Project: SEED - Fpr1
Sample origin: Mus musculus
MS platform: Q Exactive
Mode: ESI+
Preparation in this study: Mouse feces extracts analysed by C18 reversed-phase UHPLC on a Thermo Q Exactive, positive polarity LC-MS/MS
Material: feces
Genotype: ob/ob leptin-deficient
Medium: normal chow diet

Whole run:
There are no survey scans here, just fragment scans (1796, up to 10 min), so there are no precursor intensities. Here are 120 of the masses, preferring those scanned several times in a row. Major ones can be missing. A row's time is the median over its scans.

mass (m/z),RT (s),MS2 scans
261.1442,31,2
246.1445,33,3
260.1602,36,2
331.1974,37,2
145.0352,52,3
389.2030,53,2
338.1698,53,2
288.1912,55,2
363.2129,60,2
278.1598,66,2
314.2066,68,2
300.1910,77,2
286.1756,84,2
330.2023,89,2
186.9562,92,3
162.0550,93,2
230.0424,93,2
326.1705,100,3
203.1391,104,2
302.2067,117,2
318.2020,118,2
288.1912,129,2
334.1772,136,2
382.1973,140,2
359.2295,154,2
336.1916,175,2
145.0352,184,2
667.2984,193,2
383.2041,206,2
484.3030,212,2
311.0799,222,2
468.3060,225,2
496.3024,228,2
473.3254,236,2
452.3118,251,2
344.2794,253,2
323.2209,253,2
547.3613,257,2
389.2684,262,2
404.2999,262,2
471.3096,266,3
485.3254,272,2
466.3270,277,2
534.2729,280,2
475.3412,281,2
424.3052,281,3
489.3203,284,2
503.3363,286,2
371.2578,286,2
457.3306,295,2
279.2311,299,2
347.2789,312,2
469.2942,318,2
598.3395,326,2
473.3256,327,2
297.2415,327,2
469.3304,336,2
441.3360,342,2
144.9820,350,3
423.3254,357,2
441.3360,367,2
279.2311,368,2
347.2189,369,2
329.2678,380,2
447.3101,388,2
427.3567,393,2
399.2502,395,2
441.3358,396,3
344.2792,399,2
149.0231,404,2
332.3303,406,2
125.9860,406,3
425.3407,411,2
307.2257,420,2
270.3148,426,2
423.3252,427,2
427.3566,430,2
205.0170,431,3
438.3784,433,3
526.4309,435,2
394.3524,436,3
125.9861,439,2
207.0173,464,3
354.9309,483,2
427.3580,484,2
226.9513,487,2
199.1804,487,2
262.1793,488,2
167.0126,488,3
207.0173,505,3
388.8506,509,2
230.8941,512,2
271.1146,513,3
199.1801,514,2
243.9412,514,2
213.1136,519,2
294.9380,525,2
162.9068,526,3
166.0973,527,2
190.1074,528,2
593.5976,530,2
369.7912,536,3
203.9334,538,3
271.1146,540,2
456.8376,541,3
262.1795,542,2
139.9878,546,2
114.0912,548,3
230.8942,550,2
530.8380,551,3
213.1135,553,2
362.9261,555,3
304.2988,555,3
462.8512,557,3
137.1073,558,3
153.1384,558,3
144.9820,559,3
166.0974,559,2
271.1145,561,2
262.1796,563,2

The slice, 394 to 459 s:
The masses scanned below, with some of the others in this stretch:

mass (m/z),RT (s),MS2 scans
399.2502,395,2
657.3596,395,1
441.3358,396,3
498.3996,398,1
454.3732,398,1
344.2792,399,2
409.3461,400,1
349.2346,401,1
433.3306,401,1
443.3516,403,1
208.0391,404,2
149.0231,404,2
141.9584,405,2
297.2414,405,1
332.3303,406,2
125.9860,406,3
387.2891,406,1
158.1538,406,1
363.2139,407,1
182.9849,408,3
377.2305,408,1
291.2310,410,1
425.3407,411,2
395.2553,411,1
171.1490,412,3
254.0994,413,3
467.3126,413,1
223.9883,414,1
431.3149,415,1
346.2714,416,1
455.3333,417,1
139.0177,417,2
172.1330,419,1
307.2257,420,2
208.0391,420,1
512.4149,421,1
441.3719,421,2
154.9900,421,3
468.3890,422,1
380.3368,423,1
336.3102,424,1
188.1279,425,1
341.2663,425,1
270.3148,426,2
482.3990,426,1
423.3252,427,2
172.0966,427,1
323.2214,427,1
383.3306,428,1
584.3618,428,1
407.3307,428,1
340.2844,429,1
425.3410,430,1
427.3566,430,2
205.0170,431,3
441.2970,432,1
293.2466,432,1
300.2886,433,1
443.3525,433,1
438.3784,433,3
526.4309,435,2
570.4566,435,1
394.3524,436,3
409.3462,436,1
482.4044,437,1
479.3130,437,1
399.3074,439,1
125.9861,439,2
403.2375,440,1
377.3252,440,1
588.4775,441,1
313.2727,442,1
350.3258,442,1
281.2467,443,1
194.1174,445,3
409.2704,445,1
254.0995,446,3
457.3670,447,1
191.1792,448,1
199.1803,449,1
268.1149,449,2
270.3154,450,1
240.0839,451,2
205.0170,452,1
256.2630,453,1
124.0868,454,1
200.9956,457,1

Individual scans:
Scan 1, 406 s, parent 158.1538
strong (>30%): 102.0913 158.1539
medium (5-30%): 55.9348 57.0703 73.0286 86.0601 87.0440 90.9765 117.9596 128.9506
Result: Tentative composition C9H20NO+.

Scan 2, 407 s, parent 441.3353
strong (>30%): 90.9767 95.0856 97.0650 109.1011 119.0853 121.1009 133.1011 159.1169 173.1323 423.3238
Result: Ion formula C29H45O3+; adduct and structure open.
Annotated peaks:
- 95.0856 = C7H11+
- 97.0650 = C6H9O+
- 109.1011 = C8H13+
- 119.0853 = C9H11+
- 121.1009 = C9H13+
- 133.1011 = C10H13+
- 159.1169 = C12H15+
- 173.1323 = C13H17+
- 423.3238 = C29H43O2+ loss of H2O
Chance of each structure:
- 1-Norbetulonic acid, C=C(C)C1CCC2(C(=O)O)CCC3(C)C(CCC4C5(C)CC(=O)C(C)(C)C5CCC43C)C12 as [M+H]+ 0.06
- CC(=O)C=CCC(C)(O)C1CCC2(C)C1C(O)CC1C3(C)CCC(=O)C(C)(C)C3CCC12C as [M+H-H2O]+ 0.04
- not listed 0.90

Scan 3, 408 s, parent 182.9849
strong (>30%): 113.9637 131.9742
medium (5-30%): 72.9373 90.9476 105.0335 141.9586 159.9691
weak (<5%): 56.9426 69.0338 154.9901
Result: Likely inorganic or metal-containing ion.

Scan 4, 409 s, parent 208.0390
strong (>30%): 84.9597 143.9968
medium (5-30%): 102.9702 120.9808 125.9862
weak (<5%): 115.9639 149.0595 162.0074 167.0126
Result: Probably not a sample metabolite as such: calcium adduct ion, CaC7H10N3O2+.

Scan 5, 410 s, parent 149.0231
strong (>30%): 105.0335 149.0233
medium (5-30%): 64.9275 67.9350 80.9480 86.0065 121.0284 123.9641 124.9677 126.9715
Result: Tentative composition C8H5O3+.
Annotated peaks:
- 105.0335 = C7H5O+ loss of CO2
- 121.0284 = C7H5O2+ loss of CO
- 149.0233 = precursor

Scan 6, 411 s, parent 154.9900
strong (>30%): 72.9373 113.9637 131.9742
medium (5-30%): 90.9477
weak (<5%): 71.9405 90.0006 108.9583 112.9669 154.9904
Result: Likely inorganic or metal-containing ion.

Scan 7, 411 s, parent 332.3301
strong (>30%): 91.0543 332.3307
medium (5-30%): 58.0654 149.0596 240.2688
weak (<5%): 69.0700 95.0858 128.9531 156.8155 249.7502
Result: [M]+ of C23H42N; probably Benzyl-dimethyl-tetradecylammonium, CCCCCCCCCCCCCC[N+](C)(C)Cc1ccccc1 or a near isomer. Likely class: Benzene and substituted derivatives.
Annotated peaks:
- 58.0654 = C3H8N+
- 69.0700 = C5H9+
- 91.0543 = C7H7+
- 95.0858 = C7H11+
- 240.2688 = C16H34N+ loss of C7H8
- 332.3307 = precursor

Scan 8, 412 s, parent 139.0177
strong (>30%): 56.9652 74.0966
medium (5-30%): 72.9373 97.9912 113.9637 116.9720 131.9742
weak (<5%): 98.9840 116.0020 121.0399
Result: Likely inorganic or metal-containing ion.

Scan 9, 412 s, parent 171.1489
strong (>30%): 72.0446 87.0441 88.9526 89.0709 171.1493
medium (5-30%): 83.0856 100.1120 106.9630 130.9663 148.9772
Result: C9H19N2O+; most likely C9H18N2O as [M+H]+. No structure assigned.

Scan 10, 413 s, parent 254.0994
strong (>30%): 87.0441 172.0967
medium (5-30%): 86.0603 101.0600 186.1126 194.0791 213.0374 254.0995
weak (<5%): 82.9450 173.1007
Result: Tentatively 2-[acetyl(2-acetyloxyethyl)amino]ethyl acetate, CC(=O)OCCN(CCOC(C)=O)C(C)=O (C10H17NO5, [M+Na]+). Likely class: Carboxylic acids and derivatives.
Annotated peaks:
- 86.0603 = C4H8NO+
- 87.0441 = C4H7O2+
- 101.0600 = C5H9O2+
- 172.0967 = C8H14NO3+ loss of C2H3NaO2
- 186.1126 = C9H16NO3+ loss of CHNaO2
- 194.0791 = C8H13NNaO3+ loss of C2H4O2
- 254.0995 = precursor
Chance of each structure for C10H17NO5 [M+Na]+:
- 2-[acetyl(2-acetyloxyethyl)amino]ethyl acetate, CC(=O)OCCN(CCOC(C)=O)C(C)=O 0.65
- not listed 0.35

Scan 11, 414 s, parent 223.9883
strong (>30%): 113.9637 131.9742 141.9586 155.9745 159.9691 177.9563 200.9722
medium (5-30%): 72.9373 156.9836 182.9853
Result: Likely inorganic or metal-containing ion.

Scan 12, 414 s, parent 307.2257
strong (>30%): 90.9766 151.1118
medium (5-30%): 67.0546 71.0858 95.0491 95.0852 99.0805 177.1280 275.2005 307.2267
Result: Tentative composition C19H31O3+.
Annotated peaks:
- 67.0546 = C5H7+
- 71.0858 = C5H11+
- 95.0491 = C6H7O+
- 95.0852 = C7H11+
- 99.0805 = C6H11O+
- 151.1118 = C10H15O+
- 177.1280 = C12H17O+
- 275.2005 = C18H27O2+ loss of CH4O
- 307.2267 = precursor

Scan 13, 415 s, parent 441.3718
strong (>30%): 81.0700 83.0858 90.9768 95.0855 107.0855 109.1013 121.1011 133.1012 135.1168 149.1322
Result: C30H49O2+; most likely C30H48O2 as [M+H]+. No structure assigned. Likely class: Prenol lipids.
Annotated peaks:
- 81.0700 = C6H9+
- 83.0858 = C6H11+
- 95.0855 = C7H11+
- 107.0855 = C8H11+
- 109.1013 = C8H13+
- 121.1011 = C9H13+
- 133.1012 = C10H13+
- 135.1168 = C10H15+
- 149.1322 = C11H17+
Chance of each structure for C30H48O2 [M+H]+:
- allobetulone, CC1(C)CCC23CCC4(C)C(CCC5C6(C)CCC(=O)C(C)(C)C6CCC54C)C2C1OC3 0.08
- Canophyllal, CC1C(=O)CCC2C1(C)CCC1C2(C)CCC2(C)C3CC(C)(C)CCC3(C=O)CCC12C 0.06
- not listed 0.86

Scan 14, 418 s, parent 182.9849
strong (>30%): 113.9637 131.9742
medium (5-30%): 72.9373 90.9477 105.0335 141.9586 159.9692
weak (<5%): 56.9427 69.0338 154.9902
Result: Likely inorganic or metal-containing ion.

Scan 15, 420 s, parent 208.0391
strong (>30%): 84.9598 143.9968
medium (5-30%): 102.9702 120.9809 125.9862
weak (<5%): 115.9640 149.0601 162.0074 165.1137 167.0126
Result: Probably not a sample metabolite as such: calcium adduct ion, CaC7H10N3O2+.

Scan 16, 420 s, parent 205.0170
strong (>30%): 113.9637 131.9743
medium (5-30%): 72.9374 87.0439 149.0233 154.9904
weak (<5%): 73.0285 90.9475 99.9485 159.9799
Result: Likely inorganic or metal-containing ion.

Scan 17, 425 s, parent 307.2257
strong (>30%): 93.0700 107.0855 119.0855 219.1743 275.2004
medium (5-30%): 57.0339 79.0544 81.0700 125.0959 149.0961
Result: Ion formula C19H31O3+; adduct and structure open.
Annotated peaks:
- 57.0339 = C3H5O+
- 79.0544 = C6H7+
- 81.0700 = C6H9+
- 93.0700 = C7H9+
- 107.0855 = C8H11+
- 119.0855 = C9H11+
- 125.0959 = C8H13O+
- 149.0961 = C10H13O+
- 219.1743 = C15H23O+ loss of C4H8O2
- 275.2004 = C18H27O2+ loss of CH4O

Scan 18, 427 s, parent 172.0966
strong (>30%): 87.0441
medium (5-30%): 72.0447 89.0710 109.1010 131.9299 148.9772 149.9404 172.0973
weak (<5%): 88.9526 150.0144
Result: Ion formula C8H14NO3+; adduct and structure open.
Annotated peaks:
- 72.0447 = C3H6NO+
- 87.0441 = C4H7O2+ loss of C4H7NO
- 172.0973 = precursor

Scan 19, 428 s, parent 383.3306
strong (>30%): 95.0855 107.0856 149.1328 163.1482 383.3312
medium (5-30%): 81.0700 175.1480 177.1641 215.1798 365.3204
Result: Ion formula C27H43O+; adduct and structure open. Likely class: Steroids and steroid derivatives.
Annotated peaks:
- 81.0700 = C6H9+
- 95.0855 = C7H11+
- 107.0856 = C8H11+
- 149.1328 = C11H17+
- 163.1482 = C12H19+
- 175.1480 = C13H19+
- 177.1641 = C13H21+
- 215.1798 = C16H23+
- 365.3204 = C27H41+ loss of H2O
- 383.3312 = precursor

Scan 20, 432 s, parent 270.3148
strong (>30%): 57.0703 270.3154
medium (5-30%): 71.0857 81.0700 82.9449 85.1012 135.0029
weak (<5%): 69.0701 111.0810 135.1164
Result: Ion formula C18H40N+; adduct and structure open. Likely class: Organonitrogen compounds.
Annotated peaks:
- 57.0703 = C4H9+
- 69.0701 = C5H9+
- 71.0857 = C5H11+
- 85.1012 = C6H13+
- 270.3154 = precursor

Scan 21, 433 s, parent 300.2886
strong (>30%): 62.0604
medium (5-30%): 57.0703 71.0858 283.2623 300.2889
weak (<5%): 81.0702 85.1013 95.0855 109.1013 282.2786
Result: Neutral formula C18H37NO2 ([M+H]+); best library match Palmitoylethanolamide, SMILES CCCCCCCCCCCCCCCC(=O)NCCO. Branching and double-bond position are not determined by this spectrum. Compound class: Organic acids and derivatives / Carboximidic acids and derivatives.
Annotated peaks:
- 57.0703 = C4H9+
- 62.0604 = C2H8NO+
- 71.0858 = C5H11+
- 81.0702 = C6H9+
- 85.1013 = C6H13+
- 95.0855 = C7H11+
- 109.1013 = C8H13+
- 282.2786 = C18H36NO+ loss of H2O
- 283.2623 = C18H35O2+ loss of NH3
- 300.2889 = precursor

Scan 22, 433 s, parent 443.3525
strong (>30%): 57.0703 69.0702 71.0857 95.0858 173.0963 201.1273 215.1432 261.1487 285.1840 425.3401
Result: The ion is best explained as C29H47O3+.
Annotated peaks:
- 57.0703 = C4H9+
- 69.0702 = C5H9+
- 71.0857 = C5H11+
- 95.0858 = C7H11+
- 173.0963 = C12H13O+
- 201.1273 = C14H17O+
- 215.1432 = C15H19O+
- 261.1487 = C16H21O3+
- 285.1840 = C19H25O2+
- 425.3401 = C29H45O2+ loss of H2O

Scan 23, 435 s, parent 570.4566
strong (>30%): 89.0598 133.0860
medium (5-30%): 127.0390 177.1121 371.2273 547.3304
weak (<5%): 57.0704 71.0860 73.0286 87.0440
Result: C29H64NO9+; most likely C29H60O9 as [M+NH4]+. No structure assigned. Likely class: Organooxygen compounds.
Annotated peaks:
- 57.0704 = C4H9+
- 71.0860 = C5H11+
- 89.0598 = C4H9O2+
- 127.0390 = C6H7O3+
- 133.0860 = C6H13O3+
- 177.1121 = C8H17O4+
- 371.2273 = C16H35O9+
Chance of each structure for C29H60O9 [M+NH4]+:
- CCCCCCCCCCCC(C)OCCOCCOCCOCCOCCOCCOCCOCCO 0.26
- CCCCCCCCCCCCCOCCOCCOCCOCCOCCOCCOCCOCCO 0.14
- CCCCCCCCCCC(CC)OCCOCCOCCOCCOCCOCCOCCOCCO (in silico) 0.04
- CCCCCCC(CCCCCC)OCCOCCOCCOCCOCCOCCOCCOCCO (in silico) 0.03
- not listed 0.53

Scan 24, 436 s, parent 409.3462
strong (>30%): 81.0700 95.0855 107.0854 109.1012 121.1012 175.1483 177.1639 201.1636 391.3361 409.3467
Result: Ion formula C29H45O+; adduct and structure open.
Annotated peaks:
- 81.0700 = C6H9+
- 95.0855 = C7H11+
- 107.0854 = C8H11+
- 109.1012 = C8H13+
- 121.1012 = C9H13+
- 175.1483 = C13H19+
- 177.1639 = C13H21+
- 201.1636 = C15H21+
- 391.3361 = C29H43+ loss of H2O
- 409.3467 = precursor

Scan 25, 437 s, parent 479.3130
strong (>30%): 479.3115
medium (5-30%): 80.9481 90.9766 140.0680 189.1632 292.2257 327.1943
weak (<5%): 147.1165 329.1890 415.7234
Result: By mass alone: 147.1165 C11H15+.

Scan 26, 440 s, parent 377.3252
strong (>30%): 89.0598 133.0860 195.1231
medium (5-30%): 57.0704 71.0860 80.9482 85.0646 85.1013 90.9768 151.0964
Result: [M+H]+ of C21H44O5; a weak lead is 2-[2-[2-(2-tridecoxyethoxy)ethoxy]ethoxy]ethanol, CCCCCCCCCCCCCOCCOCCOCCOCCO or something close to it. Likely class: Organooxygen compounds.
Annotated peaks:
- 57.0704 = C4H9+
- 71.0860 = C5H11+
- 85.0646 = C5H9O+
- 85.1013 = C6H13+
- 151.0964 = C6H15O4+
- 195.1231 = C8H19O5+

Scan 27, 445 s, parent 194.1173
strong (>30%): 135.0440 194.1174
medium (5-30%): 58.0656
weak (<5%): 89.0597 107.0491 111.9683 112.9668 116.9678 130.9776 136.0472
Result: Tentatively (4-carboxyphenyl)methyl-trimethylazanium, C[N+](C)(C)Cc1ccc(C(=O)O)cc1 (C11H16NO2, [M]+).
Annotated peaks:
- 58.0656 = C3H8N+
- 107.0491 = C7H7O+ loss of C4H9NO
- 135.0440 = C8H7O2+ loss of C3H9N
- 194.1174 = precursor
Chance of each structure for C11H16NO2 [M]+:
- (4-carboxyphenyl)methyl-trimethylazanium, C[N+](C)(C)Cc1ccc(C(=O)O)cc1 0.58
- (3-carboxyphenyl)methyl-trimethylazanium, C[N+](C)(C)Cc1cccc(C(=O)O)c1 0.06
- not listed 0.36

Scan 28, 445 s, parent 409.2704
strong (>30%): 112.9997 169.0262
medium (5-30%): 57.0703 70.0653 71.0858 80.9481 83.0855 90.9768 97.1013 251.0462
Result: C20H42O6P+; most likely C20H41O6P as [M+H]+. No structure assigned. This scan alone may not settle the call.
Annotated peaks:
- 57.0703 = C4H9+
- 71.0858 = C5H11+
- 83.0855 = C6H11+
- 97.1013 = C7H13+
- 112.9997 = CH6O4P+
- 169.0262 = C4H10O5P+
Chance of each structure for C20H41O6P [M+H]+:
- CCCCCCCCCCCCCCCC1OCC(COP(=O)(O)OC)O1 (in silico) 0.15
- not listed 0.85

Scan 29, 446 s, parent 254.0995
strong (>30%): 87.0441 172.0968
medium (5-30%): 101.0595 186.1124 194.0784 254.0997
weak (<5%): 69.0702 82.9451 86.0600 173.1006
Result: Tentatively 2-[acetyl(2-acetyloxyethyl)amino]ethyl acetate, CC(=O)OCCN(CCOC(C)=O)C(C)=O (C10H17NO5, [M+Na]+). Likely class: Carboxylic acids and derivatives.
Annotated peaks:
- 87.0441 = C4H7O2+
- 101.0595 = C5H9O2+
- 172.0968 = C8H14NO3+ loss of C2H3NaO2
- 186.1124 = C9H16NO3+ loss of CHNaO2
- 194.0784 = C8H13NNaO3+ loss of C2H4O2
- 254.0997 = precursor
Chance of each structure for C10H17NO5 [M+Na]+:
- 2-[acetyl(2-acetyloxyethyl)amino]ethyl acetate, CC(=O)OCCN(CCOC(C)=O)C(C)=O 0.65
- not listed 0.35

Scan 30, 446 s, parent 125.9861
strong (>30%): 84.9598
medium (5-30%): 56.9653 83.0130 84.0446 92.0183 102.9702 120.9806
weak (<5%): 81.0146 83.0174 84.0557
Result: Probably not a sample metabolite as such: calcium adduct ion, CaC3H4NO2+.

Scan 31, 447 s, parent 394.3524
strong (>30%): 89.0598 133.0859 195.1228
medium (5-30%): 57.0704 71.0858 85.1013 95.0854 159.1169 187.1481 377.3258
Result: Comes out with scan 26, and together they fit one molecule, C21H44O5, as [M+H]+ there and [M+NH4]+ here. [M+NH4]+ of C21H44O5; a weak lead is 2-[2-[2-(2-tridecoxyethoxy)ethoxy]ethoxy]ethanol, CCCCCCCCCCCCCOCCOCCOCCOCCO or something close to it. Likely class: Organooxygen compounds. This scan alone may not settle the call.
Annotated peaks:
- 57.0704 = C4H9+
- 71.0858 = C5H11+
- 85.1013 = C6H13+
- 95.0854 = C7H11+
- 159.1169 = C12H15+
- 187.1481 = C14H19+
- 195.1228 = C8H19O5+
- 377.3258 = C21H45O5+ loss of NH3

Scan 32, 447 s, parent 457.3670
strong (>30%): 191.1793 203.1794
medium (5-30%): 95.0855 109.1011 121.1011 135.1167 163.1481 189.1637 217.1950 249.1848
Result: [M+H]+ of C30H48O3; a weak lead is Oleanolic acid, CC1(C)CCC2(C(=O)O)CCC3(C)C(=CCC4C5(C)CCC(O)C(C)(C)C5CCC43C)C2C1 or something close to it. Likely class: Prenol lipids.
Annotated peaks:
- 95.0855 = C7H11+
- 109.1011 = C8H13+
- 121.1011 = C9H13+
- 135.1167 = C10H15+
- 163.1481 = C12H19+
- 189.1637 = C14H21+
- 191.1793 = C14H23+
- 203.1794 = C15H23+
- 217.1950 = C16H25+
- 249.1848 = C16H25O2+
Chance of each structure for C30H48O3 [M+H]+:
- Oleanolic acid, CC1(C)CCC2(C(=O)O)CCC3(C)C(=CCC4C5(C)CCC(O)C(C)(C)C5CCC43C)C2C1 0.21
- Ursolic acid, CC1CCC2(C(=O)O)CCC3(C)C(=CCC4C5(C)CCC(O)C(C)(C)C5CCC43C)C2C1C 0.12
- Katonic acid, CC1(C(=O)O)CCC2(C)CCC3(C)C(=CCC4C5(C)CCC(O)C(C)(C)C5CCC43C)C2C1 0.07
- Ursolic acid (Malol), CC1CC(C(=O)O)C2CCC3(C)C(=CCC4C5(C)CCC(O)C(C)(C)C5CCC43C)C2C1C 0.05
- Oleanolic Acid (Caryophyllin), CC1(C)CC(C(=O)O)C2CCC3(C)C(=CCC4C5(C)CCC(O)C(C)(C)C5CCC43C)C2C1 0.05
- not listed 0.50

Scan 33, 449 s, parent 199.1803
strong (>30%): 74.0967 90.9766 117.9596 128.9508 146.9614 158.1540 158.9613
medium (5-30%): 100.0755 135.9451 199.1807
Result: Tentative composition C11H23N2O+. Some main peaks are unassigned, so the spectrum may be mixed.

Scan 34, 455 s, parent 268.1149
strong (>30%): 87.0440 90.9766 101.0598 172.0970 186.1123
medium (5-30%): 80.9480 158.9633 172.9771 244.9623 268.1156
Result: By mass alone: 101.0598 C5H9O2+, 87.0440 C4H7O2+.

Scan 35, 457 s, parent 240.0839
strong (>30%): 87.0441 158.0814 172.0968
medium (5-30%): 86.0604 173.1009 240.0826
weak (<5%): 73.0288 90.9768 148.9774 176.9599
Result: Tentative composition C9H15NNaO5+. This ion alone may not settle the call.
Annotated peaks:
- 86.0604 = C4H8NO+
- 87.0441 = C4H7O2+
- 158.0814 = C7H12NO3+ loss of C2H3NaO2
- 172.0968 = C8H14NO3+ loss of CHNaO2
- 240.0826 = precursor

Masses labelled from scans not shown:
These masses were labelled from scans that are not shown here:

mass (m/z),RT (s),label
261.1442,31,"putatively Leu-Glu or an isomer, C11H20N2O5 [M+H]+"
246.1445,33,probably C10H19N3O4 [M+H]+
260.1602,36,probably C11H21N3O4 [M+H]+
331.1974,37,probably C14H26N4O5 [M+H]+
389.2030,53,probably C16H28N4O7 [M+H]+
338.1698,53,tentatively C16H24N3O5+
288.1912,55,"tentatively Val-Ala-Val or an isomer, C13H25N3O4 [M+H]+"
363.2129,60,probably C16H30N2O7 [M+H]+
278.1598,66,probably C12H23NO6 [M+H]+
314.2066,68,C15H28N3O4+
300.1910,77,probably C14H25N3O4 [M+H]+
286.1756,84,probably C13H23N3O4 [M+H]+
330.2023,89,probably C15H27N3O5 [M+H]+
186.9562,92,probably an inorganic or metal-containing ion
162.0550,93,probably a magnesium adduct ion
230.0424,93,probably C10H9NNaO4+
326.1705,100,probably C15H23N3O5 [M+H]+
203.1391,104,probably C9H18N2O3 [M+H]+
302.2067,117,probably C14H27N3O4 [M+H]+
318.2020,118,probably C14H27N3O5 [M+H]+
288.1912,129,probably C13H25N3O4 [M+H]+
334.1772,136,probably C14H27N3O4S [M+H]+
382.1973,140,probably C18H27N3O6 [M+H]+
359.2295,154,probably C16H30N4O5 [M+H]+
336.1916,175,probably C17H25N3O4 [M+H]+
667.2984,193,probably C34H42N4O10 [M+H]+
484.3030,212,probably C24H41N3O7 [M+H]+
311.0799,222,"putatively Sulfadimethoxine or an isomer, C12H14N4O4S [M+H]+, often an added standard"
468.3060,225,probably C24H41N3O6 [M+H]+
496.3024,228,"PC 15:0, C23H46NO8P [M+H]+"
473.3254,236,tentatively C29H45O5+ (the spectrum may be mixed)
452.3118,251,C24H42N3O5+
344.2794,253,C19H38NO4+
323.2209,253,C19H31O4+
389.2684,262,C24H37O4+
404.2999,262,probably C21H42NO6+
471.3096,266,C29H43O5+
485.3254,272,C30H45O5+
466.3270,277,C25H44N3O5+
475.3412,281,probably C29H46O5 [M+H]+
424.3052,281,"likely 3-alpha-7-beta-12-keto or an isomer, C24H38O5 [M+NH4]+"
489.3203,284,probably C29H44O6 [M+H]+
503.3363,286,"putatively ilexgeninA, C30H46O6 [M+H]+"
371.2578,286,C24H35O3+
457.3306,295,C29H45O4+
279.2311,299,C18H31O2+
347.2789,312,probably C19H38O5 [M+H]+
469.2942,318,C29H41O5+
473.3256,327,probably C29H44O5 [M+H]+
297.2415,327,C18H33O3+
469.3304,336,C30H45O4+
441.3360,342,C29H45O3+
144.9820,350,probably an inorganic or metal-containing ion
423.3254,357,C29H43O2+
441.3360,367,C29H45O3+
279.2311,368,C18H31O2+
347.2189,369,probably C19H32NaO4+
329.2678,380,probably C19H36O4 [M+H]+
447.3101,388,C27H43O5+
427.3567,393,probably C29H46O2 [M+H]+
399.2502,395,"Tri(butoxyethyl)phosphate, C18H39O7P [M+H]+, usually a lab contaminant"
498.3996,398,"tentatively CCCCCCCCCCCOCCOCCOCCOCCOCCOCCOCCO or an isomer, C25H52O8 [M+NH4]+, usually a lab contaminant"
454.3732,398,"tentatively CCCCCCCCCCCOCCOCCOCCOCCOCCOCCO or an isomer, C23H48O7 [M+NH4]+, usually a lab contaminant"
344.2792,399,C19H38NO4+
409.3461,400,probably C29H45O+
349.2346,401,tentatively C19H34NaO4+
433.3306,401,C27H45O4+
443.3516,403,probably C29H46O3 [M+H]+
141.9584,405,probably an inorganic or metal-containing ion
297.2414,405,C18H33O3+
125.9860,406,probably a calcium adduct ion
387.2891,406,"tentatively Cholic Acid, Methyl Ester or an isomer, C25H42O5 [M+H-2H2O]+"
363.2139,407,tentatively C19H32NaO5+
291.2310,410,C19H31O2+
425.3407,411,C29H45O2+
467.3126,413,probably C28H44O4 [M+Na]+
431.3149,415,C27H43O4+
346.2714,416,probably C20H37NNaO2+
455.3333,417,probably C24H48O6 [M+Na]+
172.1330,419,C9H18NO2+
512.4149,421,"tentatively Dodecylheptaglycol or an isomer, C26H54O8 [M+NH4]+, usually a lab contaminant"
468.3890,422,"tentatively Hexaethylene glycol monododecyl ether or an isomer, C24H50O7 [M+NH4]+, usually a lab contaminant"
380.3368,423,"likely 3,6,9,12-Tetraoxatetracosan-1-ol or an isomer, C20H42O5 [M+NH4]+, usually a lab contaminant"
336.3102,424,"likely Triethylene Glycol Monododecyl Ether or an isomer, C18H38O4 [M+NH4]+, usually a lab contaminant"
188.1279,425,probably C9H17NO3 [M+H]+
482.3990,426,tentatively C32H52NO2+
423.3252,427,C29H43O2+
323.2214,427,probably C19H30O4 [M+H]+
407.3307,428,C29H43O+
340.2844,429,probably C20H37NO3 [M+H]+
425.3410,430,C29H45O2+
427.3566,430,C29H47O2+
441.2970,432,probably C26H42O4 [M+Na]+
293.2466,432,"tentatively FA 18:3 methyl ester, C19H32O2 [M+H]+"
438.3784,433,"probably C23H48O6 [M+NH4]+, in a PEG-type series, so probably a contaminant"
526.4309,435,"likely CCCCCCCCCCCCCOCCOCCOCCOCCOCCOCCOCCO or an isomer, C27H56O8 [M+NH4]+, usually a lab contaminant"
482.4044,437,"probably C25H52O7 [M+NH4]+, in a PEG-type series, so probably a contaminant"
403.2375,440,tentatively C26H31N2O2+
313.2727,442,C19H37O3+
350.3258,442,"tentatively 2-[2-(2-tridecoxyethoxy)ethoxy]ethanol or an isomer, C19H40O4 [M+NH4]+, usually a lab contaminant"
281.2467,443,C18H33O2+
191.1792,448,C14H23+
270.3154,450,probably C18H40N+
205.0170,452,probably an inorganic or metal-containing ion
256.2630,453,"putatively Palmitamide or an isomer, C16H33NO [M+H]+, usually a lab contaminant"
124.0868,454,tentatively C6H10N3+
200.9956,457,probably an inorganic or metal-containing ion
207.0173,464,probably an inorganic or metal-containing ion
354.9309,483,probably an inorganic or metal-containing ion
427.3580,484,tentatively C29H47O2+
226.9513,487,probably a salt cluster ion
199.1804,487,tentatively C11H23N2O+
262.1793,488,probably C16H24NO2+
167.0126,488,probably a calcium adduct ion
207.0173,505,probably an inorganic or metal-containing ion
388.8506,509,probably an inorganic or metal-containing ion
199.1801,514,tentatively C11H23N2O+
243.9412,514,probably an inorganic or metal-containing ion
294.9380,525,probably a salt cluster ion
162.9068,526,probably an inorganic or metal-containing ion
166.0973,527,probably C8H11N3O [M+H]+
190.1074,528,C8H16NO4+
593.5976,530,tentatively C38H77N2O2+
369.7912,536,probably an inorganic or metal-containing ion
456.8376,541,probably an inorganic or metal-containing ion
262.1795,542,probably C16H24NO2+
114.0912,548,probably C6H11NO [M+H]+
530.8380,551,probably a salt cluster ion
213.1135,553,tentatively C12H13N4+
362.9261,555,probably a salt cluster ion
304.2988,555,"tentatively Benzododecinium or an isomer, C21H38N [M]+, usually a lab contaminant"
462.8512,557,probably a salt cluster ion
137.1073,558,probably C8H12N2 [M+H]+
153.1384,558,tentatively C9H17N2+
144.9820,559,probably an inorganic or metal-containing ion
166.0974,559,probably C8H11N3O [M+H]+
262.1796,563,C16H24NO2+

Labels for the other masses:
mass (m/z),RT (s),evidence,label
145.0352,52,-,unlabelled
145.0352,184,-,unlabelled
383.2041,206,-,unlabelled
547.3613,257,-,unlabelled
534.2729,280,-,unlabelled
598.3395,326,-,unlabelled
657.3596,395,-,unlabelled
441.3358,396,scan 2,C29H45O3+
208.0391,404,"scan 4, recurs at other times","probably a calcium adduct ion (perhaps background, or a peak's tail)"
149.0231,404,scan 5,tentatively C8H5O3+
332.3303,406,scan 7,"likely Benzyl-dimethyl-tetradecylammonium or an isomer, C23H42N [M]+, usually a lab contaminant"
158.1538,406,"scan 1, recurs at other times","tentatively C9H20NO+ (perhaps background, or a peak's tail)"
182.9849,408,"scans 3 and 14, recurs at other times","probably an inorganic or metal-containing ion (perhaps background, or a peak's tail)"
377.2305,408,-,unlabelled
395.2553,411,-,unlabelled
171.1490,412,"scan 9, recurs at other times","probably C9H18N2O [M+H]+ (perhaps background, or a peak's tail)"
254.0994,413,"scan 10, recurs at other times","tentatively 2-[acetyl(2-acetyloxyethyl)amino]ethyl acetate, C10H17NO5 [M+Na]+, usually a lab contaminant (perhaps background, or a peak's tail)"
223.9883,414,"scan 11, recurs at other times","probably an inorganic or metal-containing ion (perhaps background, or a peak's tail)"
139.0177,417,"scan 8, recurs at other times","probably an inorganic or metal-containing ion (perhaps background, or a peak's tail)"
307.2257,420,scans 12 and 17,tentatively C19H31O3+
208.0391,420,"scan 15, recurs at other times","probably a calcium adduct ion (perhaps background, or a peak's tail)"
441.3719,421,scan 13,probably C30H48O2 [M+H]+
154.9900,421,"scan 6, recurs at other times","probably an inorganic or metal-containing ion (perhaps background, or a peak's tail)"
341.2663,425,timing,"probably [M+Na]+ of the molecule that gives 336.3102 (likely Triethylene Glycol Monododecyl Ether or an isomer), usually a lab contaminant"
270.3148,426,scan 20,C18H40N+
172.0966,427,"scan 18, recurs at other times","C8H14NO3+ (perhaps background, or a peak's tail)"
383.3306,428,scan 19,C27H43O+
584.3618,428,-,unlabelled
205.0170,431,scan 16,probably an inorganic or metal-containing ion
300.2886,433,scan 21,"putatively Palmitoylethanolamide or an isomer, C18H37NO2 [M+H]+"
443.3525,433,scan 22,C29H47O3+
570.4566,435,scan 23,"probably C29H60O9 [M+NH4]+, in a PEG-type series, so probably a contaminant"
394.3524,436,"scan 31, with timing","probably [M+NH4]+ of the molecule that gives 377.3252 (C21H44O5), usually a lab contaminant"
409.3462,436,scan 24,C29H45O+
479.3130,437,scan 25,unlabelled
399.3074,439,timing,"probably [M+Na]+ of the molecule that gives 377.3252 (C21H44O5), usually a lab contaminant"
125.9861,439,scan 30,probably a calcium adduct ion
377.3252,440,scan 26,"tentatively 2-[2-[2-(2-tridecoxyethoxy)ethoxy]ethoxy]ethanol or an isomer, C21H44O5 [M+H]+, usually a lab contaminant"
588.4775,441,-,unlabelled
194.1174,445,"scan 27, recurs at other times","tentatively (4-carboxyphenyl)methyl-trimethylazanium, C11H16NO2 [M]+, usually a lab contaminant (perhaps background, or a peak's tail)"
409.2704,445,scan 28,probably C20H41O6P [M+H]+
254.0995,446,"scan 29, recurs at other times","tentatively 2-[acetyl(2-acetyloxyethyl)amino]ethyl acetate, C10H17NO5 [M+Na]+, usually a lab contaminant (perhaps background, or a peak's tail)"
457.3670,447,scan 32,"tentatively Oleanolic acid or an isomer, C30H48O3 [M+H]+"
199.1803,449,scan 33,tentatively C11H23N2O+ (the spectrum may be mixed)
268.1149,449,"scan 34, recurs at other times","unlabelled (perhaps background, or a peak's tail)"
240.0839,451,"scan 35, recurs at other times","tentatively C9H15NNaO5+ (perhaps background, or a peak's tail)"
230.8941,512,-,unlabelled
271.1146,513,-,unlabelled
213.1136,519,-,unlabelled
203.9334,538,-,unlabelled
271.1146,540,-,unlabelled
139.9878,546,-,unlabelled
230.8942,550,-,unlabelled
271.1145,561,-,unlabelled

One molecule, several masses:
- At 424 s, 2 masses probably come from one molecule, likely Triethylene Glycol Monododecyl Ether or an isomer (C18H38O4), usually a lab contaminant: 336.3102 [M+NH4]+ and 341.2663 [M+Na]+.
- At 440 s, 3 masses probably come from one molecule, tentatively 2-[2-[2-(2-tridecoxyethoxy)ethoxy]ethoxy]ethanol or an isomer (C21H44O5), usually a lab contaminant: 377.3252 [M+H]+, 399.3074 [M+Na]+ and 394.3524 [M+NH4]+.